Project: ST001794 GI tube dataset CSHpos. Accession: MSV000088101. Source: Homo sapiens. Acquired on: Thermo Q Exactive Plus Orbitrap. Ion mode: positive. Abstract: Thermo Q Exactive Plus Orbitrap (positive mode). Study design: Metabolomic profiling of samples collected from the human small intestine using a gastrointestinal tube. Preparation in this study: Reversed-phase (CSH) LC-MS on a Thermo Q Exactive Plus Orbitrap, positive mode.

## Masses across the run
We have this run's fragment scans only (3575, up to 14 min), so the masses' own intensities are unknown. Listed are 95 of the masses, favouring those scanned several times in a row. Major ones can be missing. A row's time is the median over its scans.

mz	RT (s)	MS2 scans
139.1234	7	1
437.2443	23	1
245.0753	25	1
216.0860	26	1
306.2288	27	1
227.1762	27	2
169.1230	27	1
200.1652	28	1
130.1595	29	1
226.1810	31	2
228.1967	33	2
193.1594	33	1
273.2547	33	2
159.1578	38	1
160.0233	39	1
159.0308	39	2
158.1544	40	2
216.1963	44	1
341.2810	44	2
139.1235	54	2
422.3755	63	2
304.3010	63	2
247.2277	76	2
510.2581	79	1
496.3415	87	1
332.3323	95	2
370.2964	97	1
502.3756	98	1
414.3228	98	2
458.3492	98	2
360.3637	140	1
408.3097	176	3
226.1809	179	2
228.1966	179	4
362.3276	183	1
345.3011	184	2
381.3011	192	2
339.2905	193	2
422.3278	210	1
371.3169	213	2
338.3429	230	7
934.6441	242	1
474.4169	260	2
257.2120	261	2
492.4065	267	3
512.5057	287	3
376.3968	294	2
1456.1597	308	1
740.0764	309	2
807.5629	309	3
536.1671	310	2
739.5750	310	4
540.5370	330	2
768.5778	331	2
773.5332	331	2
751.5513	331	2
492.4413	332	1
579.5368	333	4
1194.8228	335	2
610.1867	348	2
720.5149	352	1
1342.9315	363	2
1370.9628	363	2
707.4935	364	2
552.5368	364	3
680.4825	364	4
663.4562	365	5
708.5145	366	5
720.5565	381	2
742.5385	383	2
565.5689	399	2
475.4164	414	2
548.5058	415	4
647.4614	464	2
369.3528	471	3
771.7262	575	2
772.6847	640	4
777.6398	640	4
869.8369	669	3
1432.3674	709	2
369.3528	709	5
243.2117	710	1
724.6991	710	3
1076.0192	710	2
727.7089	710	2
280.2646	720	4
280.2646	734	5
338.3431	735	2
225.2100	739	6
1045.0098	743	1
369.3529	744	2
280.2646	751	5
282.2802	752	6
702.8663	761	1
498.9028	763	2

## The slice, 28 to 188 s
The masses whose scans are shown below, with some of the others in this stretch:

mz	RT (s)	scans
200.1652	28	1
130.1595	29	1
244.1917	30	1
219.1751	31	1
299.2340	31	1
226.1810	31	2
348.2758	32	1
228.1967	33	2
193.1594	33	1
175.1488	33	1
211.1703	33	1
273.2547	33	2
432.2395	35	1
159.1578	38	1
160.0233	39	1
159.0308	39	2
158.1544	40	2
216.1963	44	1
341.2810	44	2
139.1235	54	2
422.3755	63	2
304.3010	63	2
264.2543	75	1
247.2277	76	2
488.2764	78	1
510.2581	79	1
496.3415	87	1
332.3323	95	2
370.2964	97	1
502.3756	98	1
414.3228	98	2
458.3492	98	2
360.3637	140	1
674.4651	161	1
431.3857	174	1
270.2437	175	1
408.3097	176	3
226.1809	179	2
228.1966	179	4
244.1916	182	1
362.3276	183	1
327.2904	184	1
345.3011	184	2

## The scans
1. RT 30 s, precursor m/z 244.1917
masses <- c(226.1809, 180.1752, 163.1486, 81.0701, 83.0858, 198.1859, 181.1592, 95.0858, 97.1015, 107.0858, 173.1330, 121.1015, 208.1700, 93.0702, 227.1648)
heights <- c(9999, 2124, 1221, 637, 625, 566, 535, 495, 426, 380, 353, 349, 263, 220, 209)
C13H26NO3+; most likely C13H25NO3 as [M+H]+. No structure assigned. Likely class: Fatty Acyls.
Candidates for C13H25NO3 [M+H]+, with the chance of each:
  13-amino-13-oxotridecanoic acid, NC(=O)CCCCCCCCCCCC(=O)O (in silico), p=21%
  none of these, p=79%
Assigned peaks:
  81.0701: C6H9+ (C7H17NO3 lost)
  83.0858: C6H11+ (C7H15NO3 lost)
  95.0858: C7H11+ (C6H15NO3 lost)
  97.1015: C7H13+ (C6H13NO3 lost)
  163.1486: C12H19+
  180.1752: C12H22N+ (CH2O2 + H2O lost)
  181.1592: C12H21O+ (CH5NO2 lost)
  198.1859: C12H24NO+ (CH2O2 lost)
  226.1809: C13H24NO2+ (H2O lost)

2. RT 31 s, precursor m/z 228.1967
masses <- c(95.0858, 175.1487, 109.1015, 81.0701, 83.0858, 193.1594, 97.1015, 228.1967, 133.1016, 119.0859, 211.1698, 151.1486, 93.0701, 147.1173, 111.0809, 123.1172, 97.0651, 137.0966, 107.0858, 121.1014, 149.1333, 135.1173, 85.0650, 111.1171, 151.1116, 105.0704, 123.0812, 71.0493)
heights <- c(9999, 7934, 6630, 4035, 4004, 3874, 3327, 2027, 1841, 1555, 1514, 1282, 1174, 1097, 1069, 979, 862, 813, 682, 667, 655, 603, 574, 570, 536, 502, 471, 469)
Ion formula C13H26NO2+; adduct and structure open. Likely class: Fatty Acyls.
Assigned peaks:
  71.0493: C4H7O+ (C9H19NO lost)
  81.0701: C6H9+ (C7H17NO2 lost)
  83.0858: C6H11+ (C7H15NO2 lost)
  85.0650: C5H9O+ (C8H17NO lost)
  93.0701: C7H9+
  95.0858: C7H11+ (C6H15NO2 lost)
  97.0651: C6H9O+ (C7H17NO lost)
  97.1015: C7H13+ (C6H13NO2 lost)
  105.0704: C8H9+
  107.0858: C8H11+
  109.1015: C8H13+ (C5H13NO2 lost)
  111.0809: C7H11O+ (C6H15NO lost)
  111.1171: C8H15+ (C5H11NO2 lost)
  119.0859: C9H11+
  121.1014: C9H13+
  123.0812: C8H11O+
  123.1172: C9H15+ (C4H11NO2 lost)
  133.1016: C10H13+
  135.1173: C10H15+
  147.1173: C11H15+
  149.1333: C11H17+
  151.1116: C10H15O+
  151.1486: C11H19+ (C2H7NO2 lost)
  175.1487: C13H19+ (2 H2O + NH3 lost)
  193.1594: C13H21O+ (H2O + NH3 lost)
  211.1698: C13H23O2+ (NH3 lost)
  228.1967: C13H26NO2+ precursor

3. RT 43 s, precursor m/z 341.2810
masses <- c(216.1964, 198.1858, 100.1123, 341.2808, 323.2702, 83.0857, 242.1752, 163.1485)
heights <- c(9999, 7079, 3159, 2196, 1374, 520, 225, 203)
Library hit: CUDA (internal standard); C19H36N2O3; [M+H]+; O=C(O)CCCCCCCCCCCN=C(O)NC1CCCCC1. Chain isomers are possible. Compound class: Fatty Acyls.
Assigned peaks:
  83.0857: C6H11+
  100.1123: C6H14N+
  163.1485: C12H19+ (C7H18N2O3 lost)
  198.1858: C12H24NO+ (C7H13NO2 lost)
  216.1964: C12H26NO2+ (C7H11NO lost)
  242.1752: C13H24NO3+ (C6H13N lost)
  323.2702: C19H35N2O2+ (H2O lost)
  341.2808: C19H37N2O3+ precursor

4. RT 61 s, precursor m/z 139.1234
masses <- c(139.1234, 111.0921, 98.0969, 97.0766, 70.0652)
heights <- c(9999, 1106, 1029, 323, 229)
Ion formula C8H15N2+; adduct and structure open.
Assigned peaks:
  70.0652: C4H8N+ (C4H7N lost)
  97.0766: C5H9N2+ (C3H6 lost)
  98.0969: C6H12N+ (C2H3N lost)
  111.0921: C6H11N2+ (C2H4 lost)
  139.1234: C8H15N2+ precursor

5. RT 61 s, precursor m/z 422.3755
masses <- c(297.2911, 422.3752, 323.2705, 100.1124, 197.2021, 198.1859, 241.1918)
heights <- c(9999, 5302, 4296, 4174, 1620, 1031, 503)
C25H48N3O2+; most likely C25H47N3O2 as [M+H]+. No structure assigned.
Candidates for C25H47N3O2 [M+H]+, with the chance of each:
  O=C(CCCCCCCCCCCNC(=O)NC1CCCCC1)NC1CCCCC1 (in silico), p=23%
  none of these, p=77%
Assigned peaks:
  100.1124: C6H14N+
  197.2021: C12H25N2+
  198.1859: C12H24NO+
  241.1918: C13H25N2O2+ (C12H23N lost)
  297.2911: C18H37N2O+ (C7H11NO lost)
  323.2705: C19H35N2O2+ (C6H13N lost)
  422.3752: C25H48N3O2+ precursor

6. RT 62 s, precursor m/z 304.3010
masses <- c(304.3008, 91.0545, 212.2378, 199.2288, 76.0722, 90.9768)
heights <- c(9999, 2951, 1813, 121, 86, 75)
[M]+ of C21H38N: Benzododecinium, CCCCCCCCCCCC[N+](C)(C)Cc1ccccc1, or an isomer much like it. Likely class: Benzene and substituted derivatives.
Assigned peaks:
  91.0545: C7H7+
  212.2378: C14H30N+ (C7H8 lost)
  304.3008: C21H38N+ precursor

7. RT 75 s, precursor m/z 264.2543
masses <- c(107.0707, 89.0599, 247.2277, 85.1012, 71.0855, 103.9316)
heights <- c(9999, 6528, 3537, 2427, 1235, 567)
C14H34NO3+; most likely C14H30O3 as [M+NH4]+. No structure assigned.
Candidates for C14H30O3 [M+NH4]+, with the chance of each:
  2-(2-decoxyethoxy)ethanol, CCCCCCCCCCOCCOCCO, p=42%
  2-[2-(8-methylnonoxy)ethoxy]ethanol, CC(C)CCCCCCCOCCOCCO, p=5%
  2-[2-(3-methylnonoxy)ethoxy]ethanol, CCCCCCC(C)CCOCCOCCO, p=4%
  2-[2-(7-methylnonoxy)ethoxy]ethanol, CCC(C)CCCCCCOCCOCCO, p=3%
  none of these, p=46%
Assigned peaks:
  71.0855: C5H11+
  85.1012: C6H13+
  107.0707: C4H11O3+ (C10H23N lost)
  247.2277: C14H31O3+ (NH3 lost)

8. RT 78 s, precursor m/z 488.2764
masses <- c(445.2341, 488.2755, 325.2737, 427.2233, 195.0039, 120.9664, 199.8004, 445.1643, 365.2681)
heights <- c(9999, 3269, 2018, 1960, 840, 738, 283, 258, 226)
C22H44NNaO7P+; most likely C22H44NO7P as [M+Na]+. No structure assigned. Likely class: Glycerophospholipids.
Assigned peaks:
  195.0039: C3H9NaO6P+
  325.2737: C20H37O3+ (C2H7NNaO4P lost)
  427.2233: C20H37NaO6P+ (C2H7NO lost)
  445.2341: C20H39NaO7P+ (C2H5N lost)
  488.2755: C22H44NNaO7P+ precursor

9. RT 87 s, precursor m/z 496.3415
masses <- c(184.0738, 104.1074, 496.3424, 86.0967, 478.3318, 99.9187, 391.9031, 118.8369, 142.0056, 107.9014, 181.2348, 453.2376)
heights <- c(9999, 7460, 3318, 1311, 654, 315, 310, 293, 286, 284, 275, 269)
Lipid: LPC 16:0 (C24H50NO7P, [M+H]+). The spectrum gives chain length, not branching or attachment site.
Assigned peaks:
  86.0967: C5H12N+
  104.1074: C5H14NO+
  184.0738: C5H15NO4P+
  478.3318: C24H49NO6P+ (H2O lost)
  496.3424: C24H51NO7P+ precursor

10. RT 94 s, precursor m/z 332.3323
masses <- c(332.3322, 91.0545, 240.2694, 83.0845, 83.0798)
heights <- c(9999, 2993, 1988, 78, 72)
[M]+ of C23H42N: Benzyl-dimethyl-tetradecylammonium, CCCCCCCCCCCCCC[N+](C)(C)Cc1ccccc1, or an isomer much like it. Likely class: Benzene and substituted derivatives.
Assigned peaks:
  91.0545: C7H7+
  240.2694: C16H34N+ (C7H8 lost)
  332.3322: C23H42N+ precursor

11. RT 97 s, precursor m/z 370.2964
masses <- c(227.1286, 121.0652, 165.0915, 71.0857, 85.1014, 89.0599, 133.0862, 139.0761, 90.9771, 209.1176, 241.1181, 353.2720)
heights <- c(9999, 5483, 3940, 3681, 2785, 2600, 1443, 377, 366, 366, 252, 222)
C21H40NO4+; most likely C21H36O4 as [M+NH4]+. No structure assigned. Likely class: Phenol ethers.
Candidates for C21H36O4 [M+NH4]+, with the chance of each:
  CCCCCCC(C)(C)c1ccc(OCCOCCOCCO)cc1, p=29%
  none of these, p=71%
Assigned peaks:
  71.0857: C5H11+
  85.1014: C6H13+
  121.0652: C8H9O+
  165.0915: C10H13O2+
  227.1286: C12H19O4+ (C9H21N lost)

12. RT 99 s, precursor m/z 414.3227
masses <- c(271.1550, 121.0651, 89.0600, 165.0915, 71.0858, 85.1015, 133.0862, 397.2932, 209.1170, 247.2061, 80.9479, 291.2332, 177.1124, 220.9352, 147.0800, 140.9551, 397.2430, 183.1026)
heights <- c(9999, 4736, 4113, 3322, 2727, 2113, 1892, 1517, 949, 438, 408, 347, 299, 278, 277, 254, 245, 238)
Ion formula C23H44NO5+; adduct and structure open.
Assigned peaks:
  71.0858: C5H11+
  85.1015: C6H13+
  121.0651: C8H9O+
  165.0915: C10H13O2+
  209.1170: C12H17O3+
  271.1550: C14H23O5+ (C9H21N lost)

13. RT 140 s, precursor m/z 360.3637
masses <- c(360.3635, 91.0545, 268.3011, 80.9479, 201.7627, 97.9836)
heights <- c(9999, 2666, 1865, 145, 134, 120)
[M]+ of C25H46N: Cetalkonium, CCCCCCCCCCCCCCCC[N+](C)(C)Cc1ccccc1, or an isomer much like it. Likely class: Benzene and substituted derivatives.
Assigned peaks:
  91.0545: C7H7+
  268.3011: C18H38N+ (C7H8 lost)
  360.3635: C25H46N+ precursor

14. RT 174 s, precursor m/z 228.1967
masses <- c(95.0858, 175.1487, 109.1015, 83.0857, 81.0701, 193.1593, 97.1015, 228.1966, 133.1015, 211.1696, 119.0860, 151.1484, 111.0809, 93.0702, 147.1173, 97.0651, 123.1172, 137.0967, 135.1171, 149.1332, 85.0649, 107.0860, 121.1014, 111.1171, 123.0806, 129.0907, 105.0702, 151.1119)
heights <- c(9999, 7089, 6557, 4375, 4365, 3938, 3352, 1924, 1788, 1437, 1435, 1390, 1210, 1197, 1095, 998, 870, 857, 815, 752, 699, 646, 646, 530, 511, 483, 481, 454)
Ion formula C13H26NO2+; adduct and structure open. Likely class: Fatty Acyls.
Assigned peaks:
  81.0701: C6H9+ (C7H17NO2 lost)
  83.0857: C6H11+ (C7H15NO2 lost)
  85.0649: C5H9O+ (C8H17NO lost)
  93.0702: C7H9+
  95.0858: C7H11+ (C6H15NO2 lost)
  97.0651: C6H9O+ (C7H17NO lost)
  97.1015: C7H13+ (C6H13NO2 lost)
  105.0702: C8H9+
  107.0860: C8H11+
  109.1015: C8H13+ (C5H13NO2 lost)
  111.0809: C7H11O+ (C6H15NO lost)
  111.1171: C8H15+ (C5H11NO2 lost)
  119.0860: C9H11+
  121.1014: C9H13+
  123.0806: C8H11O+
  123.1172: C9H15+ (C4H11NO2 lost)
  129.0907: C7H13O2+ (C6H13N lost)
  133.1015: C10H13+
  135.1171: C10H15+
  147.1173: C11H15+
  149.1332: C11H17+
  151.1119: C10H15O+
  151.1484: C11H19+ (C2H7NO2 lost)
  175.1487: C13H19+ (2 H2O + NH3 lost)
  193.1593: C13H21O+ (H2O + NH3 lost)
  211.1696: C13H23O2+ (NH3 lost)
  228.1966: C13H26NO2+ precursor

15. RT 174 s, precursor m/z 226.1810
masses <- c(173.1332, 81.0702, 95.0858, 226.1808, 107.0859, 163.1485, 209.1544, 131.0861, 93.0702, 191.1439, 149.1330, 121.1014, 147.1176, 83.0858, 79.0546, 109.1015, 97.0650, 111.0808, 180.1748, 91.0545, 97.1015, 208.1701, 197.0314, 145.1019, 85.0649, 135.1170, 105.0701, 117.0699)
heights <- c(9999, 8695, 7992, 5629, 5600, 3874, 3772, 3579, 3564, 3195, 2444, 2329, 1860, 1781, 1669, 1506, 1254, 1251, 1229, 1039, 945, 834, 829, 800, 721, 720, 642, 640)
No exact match. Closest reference: Brassylic acid, O=C(O)CCCCCCCCCCCC(=O)O ([M+H-H2O]+ 227.1642), shifted by -0.9840 (+HN -O). Ion formula C13H24NO2+. Most simply O replaced by NH (such as acid to amide), position undetermined. The scaffold is a hypothesis.
Assigned peaks:
  79.0546: C6H7+ (C7H17NO2 lost)
  81.0702: C6H9+ (C7H15NO2 lost)
  83.0858: C6H11+ (C7H13NO2 lost)
  85.0649: C5H9O+ (C8H15NO lost)
  91.0545: C7H7+
  93.0702: C7H9+ (C6H15NO2 lost)
  95.0858: C7H11+ (C6H13NO2 lost)
  97.0650: C6H9O+ (C7H15NO lost)
  97.1015: C7H13+ (C6H11NO2 lost)
  105.0701: C8H9+
  107.0859: C8H11+ (C5H13NO2 lost)
  109.1015: C8H13+ (C5H11NO2 lost)
  111.0808: C7H11O+ (C6H13NO lost)
  117.0699: C9H9+
  121.1014: C9H13+ (C4H11NO2 lost)
  131.0861: C10H11+
  135.1170: C10H15+ (C3H9NO2 lost)
  145.1019: C11H13+
  147.1176: C11H15+
  149.1330: C11H17+ (C2H7NO2 lost)
  163.1485: C12H19+ (CH5NO2 lost)
  173.1332: C13H17+ (2 H2O + NH3 lost)
  180.1748: C12H22N+ (CH2O2 lost)
  191.1439: C13H19O+ (H2O + NH3 lost)
  208.1701: C13H22NO+ (H2O lost)
  209.1544: C13H21O2+ (NH3 lost)
  226.1808: C13H24NO2+ precursor

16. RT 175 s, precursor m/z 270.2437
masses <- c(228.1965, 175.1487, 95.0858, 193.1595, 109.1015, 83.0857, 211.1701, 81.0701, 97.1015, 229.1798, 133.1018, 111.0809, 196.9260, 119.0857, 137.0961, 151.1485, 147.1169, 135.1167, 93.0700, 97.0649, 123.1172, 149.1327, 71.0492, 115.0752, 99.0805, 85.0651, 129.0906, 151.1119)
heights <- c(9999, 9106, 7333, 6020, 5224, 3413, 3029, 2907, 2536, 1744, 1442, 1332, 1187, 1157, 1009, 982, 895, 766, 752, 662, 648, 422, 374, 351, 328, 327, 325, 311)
Ion formula C16H32NO2+; adduct and structure open.
Assigned peaks:
  81.0701: C6H9+ (C10H23NO2 lost)
  83.0857: C6H11+ (C10H21NO2 lost)
  93.0700: C7H9+
  95.0858: C7H11+ (C9H21NO2 lost)
  97.0649: C6H9O+ (C10H23NO lost)
  97.1015: C7H13+ (C9H19NO2 lost)
  109.1015: C8H13+ (C8H19NO2 lost)
  111.0809: C7H11O+ (C9H21NO lost)
  119.0857: C9H11+
  123.1172: C9H15+ (C7H17NO2 lost)
  133.1018: C10H13+
  135.1167: C10H15+
  137.0961: C9H13O+
  147.1169: C11H15+
  151.1485: C11H19+ (C5H13NO2 lost)
  175.1487: C13H19+
  193.1595: C13H21O+
  211.1701: C13H23O2+ (C3H9N lost)
  228.1965: C13H26NO2+ (C3H6 lost)

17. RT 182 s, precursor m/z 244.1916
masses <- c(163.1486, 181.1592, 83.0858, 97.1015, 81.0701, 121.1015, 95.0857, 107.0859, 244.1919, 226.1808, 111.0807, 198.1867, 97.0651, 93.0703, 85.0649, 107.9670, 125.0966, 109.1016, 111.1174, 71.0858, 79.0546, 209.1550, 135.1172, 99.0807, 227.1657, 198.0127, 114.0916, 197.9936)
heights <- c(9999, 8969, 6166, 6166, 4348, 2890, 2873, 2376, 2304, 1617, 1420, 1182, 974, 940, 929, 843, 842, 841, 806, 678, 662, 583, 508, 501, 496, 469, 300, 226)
Ion formula C13H26NO3+; adduct and structure open.
Assigned peaks:
  71.0858: C5H11+ (C8H15NO3 lost)
  79.0546: C6H7+
  81.0701: C6H9+ (C7H17NO3 lost)
  83.0858: C6H11+ (C7H15NO3 lost)
  85.0649: C5H9O+ (C8H17NO2 lost)
  93.0703: C7H9+
  95.0857: C7H11+ (C6H15NO3 lost)
  97.0651: C6H9O+ (C7H17NO2 lost)
  97.1015: C7H13+ (C6H13NO3 lost)
  99.0807: C6H11O+ (C7H15NO2 lost)
  107.0859: C8H11+
  109.1016: C8H13+ (C5H13NO3 lost)
  111.0807: C7H11O+ (C6H15NO2 lost)
  111.1174: C8H15+ (C5H11NO3 lost)
  121.1015: C9H13+
  125.0966: C8H13O+ (C5H13NO2 lost)
  135.1172: C10H15+
  163.1486: C12H19+
  181.1592: C12H21O+ (CH5NO2 lost)
  198.1867: C12H24NO+ (CH2O2 lost)
  209.1550: C13H21O2+ (H2O + NH3 lost)
  226.1808: C13H24NO2+ (H2O lost)
  227.1657: C13H23O3+ (NH3 lost)
  244.1919: C13H26NO3+ precursor

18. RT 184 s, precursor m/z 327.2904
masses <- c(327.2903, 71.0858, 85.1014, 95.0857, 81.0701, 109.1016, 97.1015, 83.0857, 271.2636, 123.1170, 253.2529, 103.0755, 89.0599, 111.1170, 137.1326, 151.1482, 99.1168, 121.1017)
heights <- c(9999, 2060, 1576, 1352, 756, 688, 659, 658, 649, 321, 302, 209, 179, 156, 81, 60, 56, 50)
Ion formula C20H39O3+; adduct and structure open. Likely class: Glycerolipids.
Assigned peaks:
  71.0858: C5H11+
  81.0701: C6H9+
  83.0857: C6H11+
  85.1014: C6H13+
  95.0857: C7H11+
  97.1015: C7H13+
  103.0755: C5H11O2+
  109.1016: C8H13+
  111.1170: C8H15+
  123.1170: C9H15+
  253.2529: C17H33O+ (C3H6O2 lost)
  271.2636: C17H35O2+ (C3H4O lost)
  327.2903: C20H39O3+ precursor

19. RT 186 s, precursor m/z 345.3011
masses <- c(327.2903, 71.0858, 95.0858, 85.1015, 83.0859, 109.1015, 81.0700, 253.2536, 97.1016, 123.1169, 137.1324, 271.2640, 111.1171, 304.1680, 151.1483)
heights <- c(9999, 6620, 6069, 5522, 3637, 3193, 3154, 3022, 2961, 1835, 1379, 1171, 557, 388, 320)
Probably MG 17:0, C20H40O4, as [M+H]+.
Assigned peaks:
  71.0858: C5H11+
  81.0700: C6H9+
  83.0859: C6H11+
  85.1015: C6H13+
  95.0858: C7H11+
  97.1016: C7H13+
  109.1015: C8H13+
  111.1171: C8H15+
  123.1169: C9H15+
  137.1324: C10H17+
  253.2536: C17H33O+ (C3H8O3 lost)
  271.2640: C17H35O2+ (C3H6O2 lost)
  327.2903: C20H39O3+ (H2O lost)

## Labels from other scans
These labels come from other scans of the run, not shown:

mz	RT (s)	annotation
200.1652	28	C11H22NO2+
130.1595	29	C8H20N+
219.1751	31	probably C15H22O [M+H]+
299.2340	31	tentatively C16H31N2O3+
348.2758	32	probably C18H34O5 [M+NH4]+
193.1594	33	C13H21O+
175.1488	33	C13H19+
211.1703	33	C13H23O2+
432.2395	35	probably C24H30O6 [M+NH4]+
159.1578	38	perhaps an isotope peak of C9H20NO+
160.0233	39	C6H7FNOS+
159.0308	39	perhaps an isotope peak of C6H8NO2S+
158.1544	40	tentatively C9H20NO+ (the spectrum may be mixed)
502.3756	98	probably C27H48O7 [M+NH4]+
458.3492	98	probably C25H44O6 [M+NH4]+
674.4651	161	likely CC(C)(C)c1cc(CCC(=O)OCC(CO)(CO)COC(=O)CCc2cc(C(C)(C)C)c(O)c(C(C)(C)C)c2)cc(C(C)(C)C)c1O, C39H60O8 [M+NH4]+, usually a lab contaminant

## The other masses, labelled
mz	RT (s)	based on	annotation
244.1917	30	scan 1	probably C13H25NO3 [M+H]+
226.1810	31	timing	probably [M+H-H2O]+ of the molecule that gives 244.1917 (C13H25NO3)
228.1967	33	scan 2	C13H26NO2+
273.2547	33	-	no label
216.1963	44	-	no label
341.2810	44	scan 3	putatively CUDA (internal standard) or an isomer, C19H36N2O3 [M+H]+, often an added standard
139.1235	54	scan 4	C8H15N2+
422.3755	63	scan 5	probably C25H47N3O2 [M+H]+
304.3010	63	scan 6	Benzododecinium or an isomer, C21H38N [M]+, usually a lab contaminant
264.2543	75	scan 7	probably C14H30O3 [M+NH4]+
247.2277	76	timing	probably [M+H]+ of the molecule that gives 264.2543 (C14H30O3)
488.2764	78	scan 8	probably C22H44NO7P [M+Na]+
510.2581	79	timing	probably [M+2Na-H]+ of the molecule that gives 488.2764 (C22H44NO7P)
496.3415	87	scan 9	LPC 16:0, C24H50NO7P [M+H]+
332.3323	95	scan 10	Benzyl-dimethyl-tetradecylammonium or an isomer, C23H42N [M]+, usually a lab contaminant
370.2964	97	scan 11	probably C21H36O4 [M+NH4]+
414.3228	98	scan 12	C23H44NO5+
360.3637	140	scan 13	Cetalkonium or an isomer, C25H46N [M]+, usually a lab contaminant
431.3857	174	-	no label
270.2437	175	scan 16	C16H32NO2+
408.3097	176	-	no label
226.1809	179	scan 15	C13H24NO2+
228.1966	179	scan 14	C13H26NO2+
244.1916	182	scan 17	C13H26NO3+
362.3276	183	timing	probably [M+NH4]+ of the molecule that gives 345.3011 (likely MG 17:0)
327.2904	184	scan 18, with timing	probably [M+H-H2O]+ of the molecule that gives 345.3011 (likely MG 17:0)
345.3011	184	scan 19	likely MG 17:0, C20H40O4 [M+H]+

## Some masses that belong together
- At 30 s, 2 masses probably come from one molecule, C13H25NO3: 244.1917 [M+H]+ and 226.1810 [M+H-H2O]+.
- At 75 s, 2 masses probably come from one molecule, C14H30O3: 264.2543 [M+NH4]+ and 247.2277 [M+H]+.
- At 78 s, 2 masses probably come from one molecule, C22H44NO7P: 488.2764 [M+Na]+ and 510.2581 [M+2Na-H]+.
- At 184 s, 3 masses probably come from one molecule, likely MG 17:0 (C20H40O4): 345.3011 [M+H]+, 362.3276 [M+NH4]+ and 327.2904 [M+H-H2O]+.